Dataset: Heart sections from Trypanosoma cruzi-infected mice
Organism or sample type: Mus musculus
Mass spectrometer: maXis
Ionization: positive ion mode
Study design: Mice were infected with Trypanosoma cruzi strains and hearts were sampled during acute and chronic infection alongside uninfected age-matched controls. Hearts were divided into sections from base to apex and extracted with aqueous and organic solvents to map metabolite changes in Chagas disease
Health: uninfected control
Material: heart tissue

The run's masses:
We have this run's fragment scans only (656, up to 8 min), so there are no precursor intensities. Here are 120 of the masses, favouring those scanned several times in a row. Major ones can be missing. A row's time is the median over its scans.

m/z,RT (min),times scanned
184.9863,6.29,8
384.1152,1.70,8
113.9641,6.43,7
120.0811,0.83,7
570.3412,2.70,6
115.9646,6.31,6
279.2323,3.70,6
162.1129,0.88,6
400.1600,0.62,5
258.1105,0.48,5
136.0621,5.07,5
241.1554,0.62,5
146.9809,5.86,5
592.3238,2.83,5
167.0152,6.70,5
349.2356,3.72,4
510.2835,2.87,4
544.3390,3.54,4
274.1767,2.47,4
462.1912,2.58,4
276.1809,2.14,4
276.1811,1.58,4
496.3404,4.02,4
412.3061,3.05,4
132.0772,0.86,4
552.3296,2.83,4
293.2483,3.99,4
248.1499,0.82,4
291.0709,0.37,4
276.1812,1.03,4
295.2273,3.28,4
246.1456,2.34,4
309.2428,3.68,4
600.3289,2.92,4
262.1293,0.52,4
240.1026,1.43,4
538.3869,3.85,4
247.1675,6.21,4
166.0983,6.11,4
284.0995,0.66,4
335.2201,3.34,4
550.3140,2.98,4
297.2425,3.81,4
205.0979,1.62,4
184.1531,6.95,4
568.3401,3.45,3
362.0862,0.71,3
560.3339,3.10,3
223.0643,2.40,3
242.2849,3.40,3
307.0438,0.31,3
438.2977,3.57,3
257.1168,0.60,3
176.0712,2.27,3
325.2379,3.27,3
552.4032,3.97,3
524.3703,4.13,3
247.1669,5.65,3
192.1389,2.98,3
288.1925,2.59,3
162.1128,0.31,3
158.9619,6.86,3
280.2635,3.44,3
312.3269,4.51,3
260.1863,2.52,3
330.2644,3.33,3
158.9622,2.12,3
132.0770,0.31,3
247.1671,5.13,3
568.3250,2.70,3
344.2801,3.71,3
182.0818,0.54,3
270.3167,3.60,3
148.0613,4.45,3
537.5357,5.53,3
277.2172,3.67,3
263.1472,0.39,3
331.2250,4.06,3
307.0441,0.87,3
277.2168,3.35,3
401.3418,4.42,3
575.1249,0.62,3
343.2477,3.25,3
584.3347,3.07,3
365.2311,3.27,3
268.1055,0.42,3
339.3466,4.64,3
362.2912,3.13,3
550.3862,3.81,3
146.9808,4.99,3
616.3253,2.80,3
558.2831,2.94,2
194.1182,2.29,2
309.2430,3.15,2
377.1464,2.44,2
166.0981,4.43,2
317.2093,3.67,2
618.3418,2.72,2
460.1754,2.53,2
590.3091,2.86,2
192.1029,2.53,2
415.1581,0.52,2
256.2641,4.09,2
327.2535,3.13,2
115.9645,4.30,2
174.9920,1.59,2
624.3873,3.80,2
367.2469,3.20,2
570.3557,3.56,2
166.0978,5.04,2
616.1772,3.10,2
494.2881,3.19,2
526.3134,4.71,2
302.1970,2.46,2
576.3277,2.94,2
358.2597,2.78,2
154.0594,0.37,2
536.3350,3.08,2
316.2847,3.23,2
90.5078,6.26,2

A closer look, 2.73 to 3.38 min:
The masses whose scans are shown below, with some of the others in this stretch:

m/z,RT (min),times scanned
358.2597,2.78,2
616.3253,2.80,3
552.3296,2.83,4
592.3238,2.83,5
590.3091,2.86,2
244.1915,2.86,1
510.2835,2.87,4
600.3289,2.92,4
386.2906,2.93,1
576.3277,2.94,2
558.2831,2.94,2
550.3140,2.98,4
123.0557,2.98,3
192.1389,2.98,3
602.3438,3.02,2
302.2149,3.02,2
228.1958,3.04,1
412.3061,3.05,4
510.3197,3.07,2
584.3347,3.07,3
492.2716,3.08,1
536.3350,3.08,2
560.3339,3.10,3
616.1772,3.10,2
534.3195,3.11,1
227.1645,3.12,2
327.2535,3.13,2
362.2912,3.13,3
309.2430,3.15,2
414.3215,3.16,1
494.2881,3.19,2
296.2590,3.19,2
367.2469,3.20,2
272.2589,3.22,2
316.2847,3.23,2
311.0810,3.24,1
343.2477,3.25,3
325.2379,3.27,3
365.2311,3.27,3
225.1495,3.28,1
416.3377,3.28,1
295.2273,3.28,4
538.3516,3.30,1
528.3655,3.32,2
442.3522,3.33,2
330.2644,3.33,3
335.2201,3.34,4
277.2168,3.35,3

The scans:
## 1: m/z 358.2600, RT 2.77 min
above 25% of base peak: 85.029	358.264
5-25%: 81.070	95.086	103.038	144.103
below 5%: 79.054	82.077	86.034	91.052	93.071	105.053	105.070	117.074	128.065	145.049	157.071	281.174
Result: Fragments are those of a acylcarnitine. Mass fits CAR 12:1;O, C19H35NO5, as [M+H]+.
Peak assignments: m/z 81.070 C6H9+ | m/z 85.029 C4H5O2+ | m/z 93.071 C7H9+ | m/z 95.086 C7H11+ | m/z 103.038 C4H7O3+ | m/z 105.070 C8H9+ | m/z 144.103 C7H14NO2+ | m/z 358.264 C19H36NO5+ precursor

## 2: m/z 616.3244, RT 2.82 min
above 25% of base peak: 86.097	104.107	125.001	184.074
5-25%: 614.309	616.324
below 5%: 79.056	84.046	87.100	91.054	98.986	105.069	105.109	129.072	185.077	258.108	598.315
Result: Tentatively the lipid LPC 22:6;O3 (C30H50NO10P, [M+H]+). (p = 0.66).
Peak assignments: m/z 86.097 C5H12N+ | m/z 104.107 C5H14NO+ | m/z 125.001 C2H6O4P+ | m/z 184.074 C5H15NO4P+ | m/z 616.324 C30H51NO10P+ precursor

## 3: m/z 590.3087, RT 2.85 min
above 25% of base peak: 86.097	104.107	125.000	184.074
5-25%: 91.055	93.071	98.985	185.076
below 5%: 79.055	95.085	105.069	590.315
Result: Ion formula probably C28H49NO10P+. (p = 0.75).
Peak assignments: m/z 79.055 C6H7+ | m/z 86.097 C5H12N+ | m/z 91.055 C7H7+ | m/z 93.071 C7H9+ | m/z 98.985 H4O4P+ | m/z 104.107 C5H14NO+ | m/z 105.069 C8H9+ | m/z 125.000 C2H6O4P+ | m/z 184.074 C5H15NO4P+ | m/z 590.315 C28H49NO10P+ precursor

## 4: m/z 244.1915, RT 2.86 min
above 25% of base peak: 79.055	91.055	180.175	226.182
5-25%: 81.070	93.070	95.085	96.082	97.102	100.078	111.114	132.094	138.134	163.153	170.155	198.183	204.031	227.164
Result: Likely formula C13H25NO3 ([M+H]+, ion C13H26NO3+). (p = 0.94).
Peak assignments: m/z 79.055 C6H7+ | m/z 81.070 C6H9+ | m/z 91.055 C7H7+ | m/z 93.070 C7H9+ | m/z 95.085 C7H11+ | m/z 96.082 C6H10N+ | m/z 97.102 C7H13+ | m/z 170.155 C10H20NO+ (loss of C3H6O2) | m/z 180.175 C12H22N+ (loss of CH2O2 + H2O) | m/z 226.182 C13H24NO2+ (loss of H2O) | m/z 227.164 C13H23O3+ (loss of NH3)

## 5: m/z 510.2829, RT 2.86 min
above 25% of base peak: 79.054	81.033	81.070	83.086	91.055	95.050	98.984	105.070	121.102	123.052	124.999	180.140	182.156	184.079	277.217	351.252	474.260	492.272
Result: Losses from the precursor: H2O to 492.272, 2 H2O to 474.260. By mass alone: 121.102 C9H13+, 105.070 C8H9+, 91.055 C7H7+, 83.086 C6H11+, 81.070 C6H9+. Often a marker: 91.055 (benzyl or tropylium); isomers are possible. Formula: undetermined. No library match.

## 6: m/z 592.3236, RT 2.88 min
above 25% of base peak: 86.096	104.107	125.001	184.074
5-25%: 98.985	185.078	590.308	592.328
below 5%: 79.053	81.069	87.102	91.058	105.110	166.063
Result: Tentatively 2-(prostaglandin H2)-glycero-3-phosphocholine, CCCCCC(O)C=CC1C2CC(OO2)C1CC=CCCCC(=O)OC(CO)COP(=O)([O-])OCC[N+](C)(C)C or a related isomer (C28H50NO10P, [M+H]+). (p = 0.51).
Peak assignments: m/z 86.096 C5H12N+ | m/z 98.985 H4O4P+ | m/z 104.107 C5H14NO+ | m/z 125.001 C2H6O4P+ | m/z 184.074 C5H15NO4P+ | m/z 592.328 C28H51NO10P+ precursor
Ranked candidates for C28H50NO10P [M+H]+: 2-(prostaglandin H2)-glycero-3-phosphocholine, CCCCCC(O)C=CC1C2CC(OO2)C1CC=CCCCC(=O)OC(CO)COP(=O)([O-])OCC[N+](C)(C)C, p=16% | 2-(prostaglandin E2)-glycero-3-phosphocholine, CCCCCC(O)C=CC1C(O)CC(=O)C1CC=CCCCC(=O)OC(CO)COP(=O)([O-])OCC[N+](C)(C)C, p=12% | none of these, p=72%

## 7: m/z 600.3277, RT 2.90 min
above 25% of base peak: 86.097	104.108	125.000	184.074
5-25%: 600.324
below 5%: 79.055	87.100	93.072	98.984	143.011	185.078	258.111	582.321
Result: Likely formula C30H50NO9P ([M+H]+, ion C30H51NO9P+). (p = 0.73). Likely class: Glycerophospholipids.
Peak assignments: m/z 86.097 C5H12N+ | m/z 104.108 C5H14NO+ | m/z 125.000 C2H6O4P+ | m/z 184.074 C5H15NO4P+

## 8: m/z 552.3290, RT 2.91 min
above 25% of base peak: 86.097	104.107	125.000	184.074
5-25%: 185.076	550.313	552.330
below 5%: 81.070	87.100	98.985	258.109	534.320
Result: Tentatively the lipid PC 18:1;O (C26H50NO9P, [M+H]+). (p = 0.75).
Peak assignments: m/z 86.097 C5H12N+ | m/z 98.985 H4O4P+ | m/z 104.107 C5H14NO+ | m/z 125.000 C2H6O4P+ | m/z 184.074 C5H15NO4P+ | m/z 552.330 C26H51NO9P+ precursor

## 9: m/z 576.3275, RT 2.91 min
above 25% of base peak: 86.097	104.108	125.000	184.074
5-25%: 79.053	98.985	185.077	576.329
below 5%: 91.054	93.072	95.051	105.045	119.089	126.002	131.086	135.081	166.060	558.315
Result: Likely formula C28H50NO9P ([M+H]+, ion C28H51NO9P+). (p = 0.94).
Peak assignments: m/z 79.053 C6H7+ | m/z 86.097 C5H12N+ | m/z 91.054 C7H7+ | m/z 98.985 H4O4P+ | m/z 104.108 C5H14NO+ | m/z 125.000 C2H6O4P+ | m/z 184.074 C5H15NO4P+ | m/z 576.329 C28H51NO9P+ precursor

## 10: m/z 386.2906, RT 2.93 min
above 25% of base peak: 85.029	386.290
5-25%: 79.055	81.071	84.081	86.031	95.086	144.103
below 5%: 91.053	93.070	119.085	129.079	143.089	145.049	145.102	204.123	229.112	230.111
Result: Fragments are those of a acylcarnitine. Mass fits CAR 14:1;O, C21H39NO5, as [M+H]+. Only the carbons, unsaturation and extra oxygens of the chain are known.
Peak assignments: m/z 79.055 C6H7+ | m/z 81.071 C6H9+ | m/z 84.081 C5H10N+ | m/z 85.029 C4H5O2+ | m/z 95.086 C7H11+ | m/z 144.103 C7H14NO2+ | m/z 145.049 C6H9O4+ | m/z 386.290 C21H40NO5+ precursor

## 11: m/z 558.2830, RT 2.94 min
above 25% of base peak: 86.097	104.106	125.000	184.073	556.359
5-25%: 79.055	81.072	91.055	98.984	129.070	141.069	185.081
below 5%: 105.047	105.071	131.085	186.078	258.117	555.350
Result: By mass alone: 129.070 C10H9+, 104.106 C5H14NO+, 91.055 C7H7+, 86.097 C5H12N+, 79.055 C6H7+. Often a marker: 104.106 (choline); isomers are possible. Candidate ion formulas, none certain: C27H45NO9P+, score 0.15. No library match.

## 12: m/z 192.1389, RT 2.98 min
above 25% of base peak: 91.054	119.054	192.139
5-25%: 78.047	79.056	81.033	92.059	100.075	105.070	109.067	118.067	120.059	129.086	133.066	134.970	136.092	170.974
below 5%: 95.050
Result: The ion is C12H18NO+.

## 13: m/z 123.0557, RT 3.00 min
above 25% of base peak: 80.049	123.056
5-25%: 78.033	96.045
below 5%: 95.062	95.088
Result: Likely Nicotinamide, NC(=O)c1cccnc1 (C6H6N2O, [M+H]+). (p = 0.89).
Peak assignments: m/z 78.033 C5H4N+ (loss of CH3NO) | m/z 80.049 C5H6N+ (loss of HNCO) | m/z 96.045 C5H6NO+ (loss of HCN) | m/z 123.056 C6H7N2O+ precursor
Ranked candidates for C6H6N2O [M+H]+: Nicotinamide, NC(=O)c1cccnc1, p=89% | none of these, p=11%

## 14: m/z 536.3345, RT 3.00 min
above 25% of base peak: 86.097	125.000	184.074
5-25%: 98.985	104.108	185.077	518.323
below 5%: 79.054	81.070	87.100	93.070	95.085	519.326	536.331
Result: Likely formula C26H50NO8P ([M+H]+, ion C26H51NO8P+). (p = 0.99).
Peak assignments: m/z 86.097 C5H12N+ | m/z 98.985 H4O4P+ | m/z 104.108 C5H14NO+ | m/z 125.000 C2H6O4P+ | m/z 184.074 C5H15NO4P+ | m/z 518.323 C26H49NO7P+ (loss of H2O) | m/z 536.331 C26H51NO8P+ precursor

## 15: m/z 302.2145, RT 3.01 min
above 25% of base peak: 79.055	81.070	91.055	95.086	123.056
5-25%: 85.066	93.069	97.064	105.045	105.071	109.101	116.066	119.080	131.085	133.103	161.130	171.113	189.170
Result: By mass alone: 105.071 C8H9+, 95.086 C7H11+, 91.055 C7H7+, 85.066 C5H9O+, 79.055 C6H7+. Often a marker: 91.055 (benzyl or tropylium); isomers are possible. Candidate ion formulas, none certain: C16H32NO2S+, score 0.35. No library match.

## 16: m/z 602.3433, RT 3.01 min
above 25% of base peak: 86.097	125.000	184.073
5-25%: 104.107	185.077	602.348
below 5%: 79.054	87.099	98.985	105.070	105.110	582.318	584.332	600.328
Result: Probably PC 22:4;O, C30H52NO9P, as [M+H]+. (p = 0.74).
Peak assignments: m/z 86.097 C5H12N+ | m/z 104.107 C5H14NO+ | m/z 125.000 C2H6O4P+ | m/z 184.073 C5H15NO4P+ | m/z 602.348 C30H53NO9P+ precursor

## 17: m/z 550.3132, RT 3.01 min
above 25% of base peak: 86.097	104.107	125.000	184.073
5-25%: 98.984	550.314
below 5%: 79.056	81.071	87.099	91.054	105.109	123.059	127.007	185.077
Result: The ion is C26H49NO9P+. (p = 0.93).
Peak assignments: m/z 86.097 C5H12N+ | m/z 98.984 H4O4P+ | m/z 104.107 C5H14NO+ | m/z 125.000 C2H6O4P+ | m/z 184.073 C5H15NO4P+ | m/z 550.314 C26H49NO9P+ precursor

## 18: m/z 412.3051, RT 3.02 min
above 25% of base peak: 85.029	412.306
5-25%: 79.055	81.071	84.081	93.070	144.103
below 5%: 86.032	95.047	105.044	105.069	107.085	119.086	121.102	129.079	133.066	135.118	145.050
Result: Level 3: CAR 16:2;O | C23H41NO5 | [M+H]+.
Peak assignments: m/z 79.055 C6H7+ | m/z 81.071 C6H9+ | m/z 84.081 C5H10N+ | m/z 85.029 C4H5O2+ | m/z 93.070 C7H9+ | m/z 121.102 C9H13+ | m/z 144.103 C7H14NO2+ | m/z 412.306 C23H42NO5+ precursor

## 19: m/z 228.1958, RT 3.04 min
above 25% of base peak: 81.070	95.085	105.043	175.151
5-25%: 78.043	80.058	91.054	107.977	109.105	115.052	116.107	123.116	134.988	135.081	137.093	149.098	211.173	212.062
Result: The ion is C13H26NO2+. Some main peaks are unassigned, so the spectrum may be mixed.

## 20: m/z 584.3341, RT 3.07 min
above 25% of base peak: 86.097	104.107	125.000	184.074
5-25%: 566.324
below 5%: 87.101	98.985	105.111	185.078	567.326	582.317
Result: Comes out with scan 16, and together they fit one molecule, C30H52NO9P, as [M+H]+ there and [M+H-H2O]+ here. From this scan alone: Tentatively the lipid LPC 22:6;O (C30H50NO8P, [M+H]+). (p = 0.59).
Peak assignments: m/z 86.097 C5H12N+ | m/z 98.985 H4O4P+ | m/z 104.107 C5H14NO+ | m/z 125.000 C2H6O4P+ | m/z 184.074 C5H15NO4P+ | m/z 566.324 C30H49NO7P+ (loss of H2O)

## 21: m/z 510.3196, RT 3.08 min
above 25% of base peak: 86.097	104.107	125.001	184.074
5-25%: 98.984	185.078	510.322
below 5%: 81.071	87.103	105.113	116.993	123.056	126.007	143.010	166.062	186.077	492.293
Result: Tentatively the lipid LPC 16:1;O (C24H48NO8P, [M+H]+). (p = 0.92).
Peak assignments: m/z 81.071 C6H9+ | m/z 86.097 C5H12N+ | m/z 98.984 H4O4P+ | m/z 104.107 C5H14NO+ | m/z 125.001 C2H6O4P+ | m/z 184.074 C5H15NO4P+ | m/z 510.322 C24H49NO8P+ precursor

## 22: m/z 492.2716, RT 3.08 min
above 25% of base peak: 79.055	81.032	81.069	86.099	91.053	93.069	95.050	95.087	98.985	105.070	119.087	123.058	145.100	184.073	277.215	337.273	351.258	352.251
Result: By mass alone: 119.087 C9H11+, 95.087 C7H11+, 79.055 C6H7+. Formula: undetermined. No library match.

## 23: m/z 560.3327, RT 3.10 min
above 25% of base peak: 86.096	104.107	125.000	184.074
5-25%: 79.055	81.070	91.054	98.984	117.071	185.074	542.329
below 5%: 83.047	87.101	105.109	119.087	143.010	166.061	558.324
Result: Likely formula C28H50NO8P ([M+H]+, ion C28H51NO8P+). (p = 0.95).
Peak assignments: m/z 79.055 C6H7+ | m/z 81.070 C6H9+ | m/z 86.096 C5H12N+ | m/z 91.054 C7H7+ | m/z 98.984 H4O4P+ | m/z 104.107 C5H14NO+ | m/z 117.071 C9H9+ | m/z 125.000 C2H6O4P+ | m/z 184.074 C5H15NO4P+ | m/z 542.329 C28H49NO7P+ (loss of H2O)

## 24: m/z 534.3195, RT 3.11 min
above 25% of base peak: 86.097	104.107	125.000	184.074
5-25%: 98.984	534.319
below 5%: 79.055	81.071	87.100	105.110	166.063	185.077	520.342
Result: Probably PC 18:2, C26H48NO8P, as [M+H]+. (p = 0.71).
Peak assignments: m/z 81.071 C6H9+ | m/z 86.097 C5H12N+ | m/z 98.984 H4O4P+ | m/z 104.107 C5H14NO+ | m/z 125.000 C2H6O4P+ | m/z 184.074 C5H15NO4P+ | m/z 534.319 C26H49NO8P+ precursor

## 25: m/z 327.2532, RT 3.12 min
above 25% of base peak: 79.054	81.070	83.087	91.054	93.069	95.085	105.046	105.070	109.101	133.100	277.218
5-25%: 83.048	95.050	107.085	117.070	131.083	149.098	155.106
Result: The ion is C19H35O4+. (p = 1.00).
Peak assignments: m/z 79.054 C6H7+ | m/z 81.070 C6H9+ | m/z 83.048 C5H7O+ | m/z 83.087 C6H11+ | m/z 91.054 C7H7+ | m/z 93.069 C7H9+ | m/z 95.050 C6H7O+ | m/z 95.085 C7H11+ | m/z 105.070 C8H9+ | m/z 107.085 C8H11+ | m/z 109.101 C8H13+ | m/z 117.070 C9H9+ | m/z 155.106 C9H15O2+ | m/z 277.218 C18H29O2+

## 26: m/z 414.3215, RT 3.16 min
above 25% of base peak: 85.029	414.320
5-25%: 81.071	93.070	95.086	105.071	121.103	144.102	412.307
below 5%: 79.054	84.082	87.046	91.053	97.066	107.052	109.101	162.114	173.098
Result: acylcarnitine; CAR 16:1;O; C23H43NO5; [M+H]+. The places of the oxygens and of any double bond are not determined.
Peak assignments: m/z 81.071 C6H9+ | m/z 85.029 C4H5O2+ | m/z 93.070 C7H9+ | m/z 95.086 C7H11+ | m/z 105.071 C8H9+ | m/z 121.103 C9H13+ | m/z 144.102 C7H14NO2+ | m/z 414.320 C23H44NO5+ precursor

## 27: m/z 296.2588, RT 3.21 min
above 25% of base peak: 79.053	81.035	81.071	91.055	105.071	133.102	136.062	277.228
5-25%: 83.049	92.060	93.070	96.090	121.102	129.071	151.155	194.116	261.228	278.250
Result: The ion is C18H34NO2+. (p = 1.00).
Peak assignments: m/z 79.053 C6H7+ | m/z 81.071 C6H9+ | m/z 83.049 C5H7O+ | m/z 91.055 C7H7+ | m/z 93.070 C7H9+ | m/z 105.071 C8H9+ | m/z 121.102 C9H13+ | m/z 129.071 C10H9+ | m/z 133.102 C10H13+ | m/z 278.250 C18H32NO+ (loss of H2O)

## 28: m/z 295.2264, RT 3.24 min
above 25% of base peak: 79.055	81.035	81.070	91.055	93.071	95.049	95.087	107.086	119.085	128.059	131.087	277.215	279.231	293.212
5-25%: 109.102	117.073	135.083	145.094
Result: The ion is C18H31O3+. (p = 1.00).
Peak assignments: m/z 79.055 C6H7+ | m/z 81.035 C5H5O+ | m/z 81.070 C6H9+ | m/z 91.055 C7H7+ | m/z 93.071 C7H9+ | m/z 95.049 C6H7O+ | m/z 95.087 C7H11+ | m/z 107.086 C8H11+ | m/z 109.102 C8H13+ | m/z 119.085 C9H11+ | m/z 131.087 C10H11+ | m/z 277.215 C18H29O2+ (loss of H2O)

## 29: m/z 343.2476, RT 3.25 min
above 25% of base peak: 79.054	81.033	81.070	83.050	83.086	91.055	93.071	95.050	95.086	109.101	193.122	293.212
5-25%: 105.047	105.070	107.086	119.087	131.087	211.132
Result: Likely formula C19H34O5 ([M+H]+, ion C19H35O5+). (p = 0.83).
Peak assignments: m/z 79.054 C6H7+ | m/z 81.033 C5H5O+ | m/z 81.070 C6H9+ | m/z 83.050 C5H7O+ | m/z 83.086 C6H11+ | m/z 91.055 C7H7+ | m/z 93.071 C7H9+ | m/z 95.050 C6H7O+ | m/z 95.086 C7H11+ | m/z 105.070 C8H9+ | m/z 107.086 C8H11+ | m/z 109.101 C8H13+ | m/z 119.087 C9H11+ | m/z 131.087 C10H11+ | m/z 293.212 C18H29O3+

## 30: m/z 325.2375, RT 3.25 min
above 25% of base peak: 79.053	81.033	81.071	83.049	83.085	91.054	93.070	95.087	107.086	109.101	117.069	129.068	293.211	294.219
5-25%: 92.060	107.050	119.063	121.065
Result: Elutes with scan 29, and together they fit one molecule, C19H34O5, as [M+H]+ there and [M+H-H2O]+ here. So this ion is probably C19H33O4+.
Peak assignments: m/z 81.033 C5H5O+ | m/z 81.071 C6H9+ | m/z 83.049 C5H7O+ | m/z 83.085 C6H11+ | m/z 91.054 C7H7+ | m/z 93.070 C7H9+ | m/z 95.087 C7H11+ | m/z 107.050 C7H7O+ | m/z 107.086 C8H11+ | m/z 109.101 C8H13+ | m/z 117.069 C9H9+ | m/z 121.065 C8H9O+ | m/z 293.211 C18H29O3+ (loss of CH4O)

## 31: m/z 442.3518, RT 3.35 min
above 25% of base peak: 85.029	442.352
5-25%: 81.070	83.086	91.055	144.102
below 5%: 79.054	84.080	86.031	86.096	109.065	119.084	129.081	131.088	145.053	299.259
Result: acylcarnitine; CAR 18:1;O; C25H47NO5; [M+H]+. The places of the oxygens and of any double bond are not determined.
Peak assignments: m/z 81.070 C6H9+ | m/z 83.086 C6H11+ | m/z 84.080 C5H10N+ | m/z 85.029 C4H5O2+ | m/z 91.055 C7H7+ | m/z 144.102 C7H14NO2+ | m/z 442.352 C25H48NO5+ precursor

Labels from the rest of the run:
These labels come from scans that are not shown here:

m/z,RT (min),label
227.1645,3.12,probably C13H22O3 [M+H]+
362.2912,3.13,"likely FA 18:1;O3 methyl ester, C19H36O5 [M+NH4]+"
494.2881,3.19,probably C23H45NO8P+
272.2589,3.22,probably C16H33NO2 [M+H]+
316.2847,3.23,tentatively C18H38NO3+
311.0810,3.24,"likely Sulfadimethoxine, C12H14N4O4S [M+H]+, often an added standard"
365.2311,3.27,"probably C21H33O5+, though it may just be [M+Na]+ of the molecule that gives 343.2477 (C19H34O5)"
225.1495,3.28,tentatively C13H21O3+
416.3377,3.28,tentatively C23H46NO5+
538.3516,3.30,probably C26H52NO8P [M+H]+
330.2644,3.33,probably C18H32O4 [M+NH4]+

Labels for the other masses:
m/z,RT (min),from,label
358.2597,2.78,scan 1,"CAR 12:1;O, C19H35NO5 [M+H]+"
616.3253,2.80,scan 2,"tentatively LPC 22:6;O3, C30H50NO10P [M+H]+"
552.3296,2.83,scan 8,"tentatively PC 18:1;O, C26H50NO9P [M+H]+"
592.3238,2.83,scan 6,"tentatively 2-(prostaglandin H2)-glycero-3-phosphocholine or an isomer, C28H50NO10P [M+H]+"
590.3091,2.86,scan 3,tentatively C28H49NO10P+
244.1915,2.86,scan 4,probably C13H25NO3 [M+H]+
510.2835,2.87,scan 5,unknown
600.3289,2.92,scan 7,probably C30H50NO9P [M+H]+
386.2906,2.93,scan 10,"CAR 14:1;O, C21H39NO5 [M+H]+"
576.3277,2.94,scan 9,probably C28H50NO9P [M+H]+
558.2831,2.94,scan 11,unknown
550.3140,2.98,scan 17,C26H49NO9P+
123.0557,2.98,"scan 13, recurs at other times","likely Nicotinamide, C6H6N2O [M+H]+ (perhaps background, or a peak's tail)"
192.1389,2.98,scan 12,probably C12H18NO+
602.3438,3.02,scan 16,"likely PC 22:4;O, C30H52NO9P [M+H]+"
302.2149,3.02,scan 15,unknown
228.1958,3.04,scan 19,probably C13H26NO2+ (the spectrum may be mixed)
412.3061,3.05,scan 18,"CAR 16:2;O, C23H41NO5 [M+H]+"
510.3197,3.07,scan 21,"tentatively LPC 16:1;O, C24H48NO8P [M+H]+"
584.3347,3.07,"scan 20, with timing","tentatively LPC 22:6;O, C30H50NO8P [M+H]+, though it may just be [M+H-H2O]+ of the molecule that gives 602.3438 (likely PC 22:4;O)"
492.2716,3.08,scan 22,unknown
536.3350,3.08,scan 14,probably C26H50NO8P [M+H]+
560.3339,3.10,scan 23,probably C28H50NO8P [M+H]+
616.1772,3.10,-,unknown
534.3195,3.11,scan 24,"likely PC 18:2, C26H48NO8P [M+H]+"
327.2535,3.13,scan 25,C19H35O4+
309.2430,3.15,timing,probably [M+H-2H2O]+ of the molecule that gives 362.2912 (likely FA 18:1;O3 methyl ester)
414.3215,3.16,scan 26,"CAR 16:1;O, C23H43NO5 [M+H]+"
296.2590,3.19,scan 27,C18H34NO2+
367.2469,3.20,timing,probably [M+Na]+ of the molecule that gives 362.2912 (likely FA 18:1;O3 methyl ester)
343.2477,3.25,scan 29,probably C19H34O5 [M+H]+
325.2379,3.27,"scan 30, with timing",probably [M+H-H2O]+ of the molecule that gives 343.2477 (C19H34O5)
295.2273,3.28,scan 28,C18H31O3+
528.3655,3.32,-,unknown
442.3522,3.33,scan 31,"CAR 18:1;O, C25H47NO5 [M+H]+"
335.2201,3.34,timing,probably [M+Na]+ of the molecule that gives 330.2644 (C18H32O4)
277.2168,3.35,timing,probably [M+H-2H2O]+ of the molecule that gives 330.2644 (C18H32O4)

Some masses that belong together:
- At 3.13 min, 3 masses probably come from one molecule, likely FA 18:1;O3 methyl ester (C19H36O5): 362.2912 [M+NH4]+, 367.2469 [M+Na]+ and 309.2430 [M+H-2H2O]+.
- At 3.25 min, 2 masses probably come from one molecule, C19H34O5: 343.2477 [M+H]+ and 325.2379 [M+H-H2O]+.
- At 3.33 min, 3 masses probably come from one molecule, C18H32O4: 330.2644 [M+NH4]+, 335.2201 [M+Na]+ and 277.2168 [M+H-2H2O]+.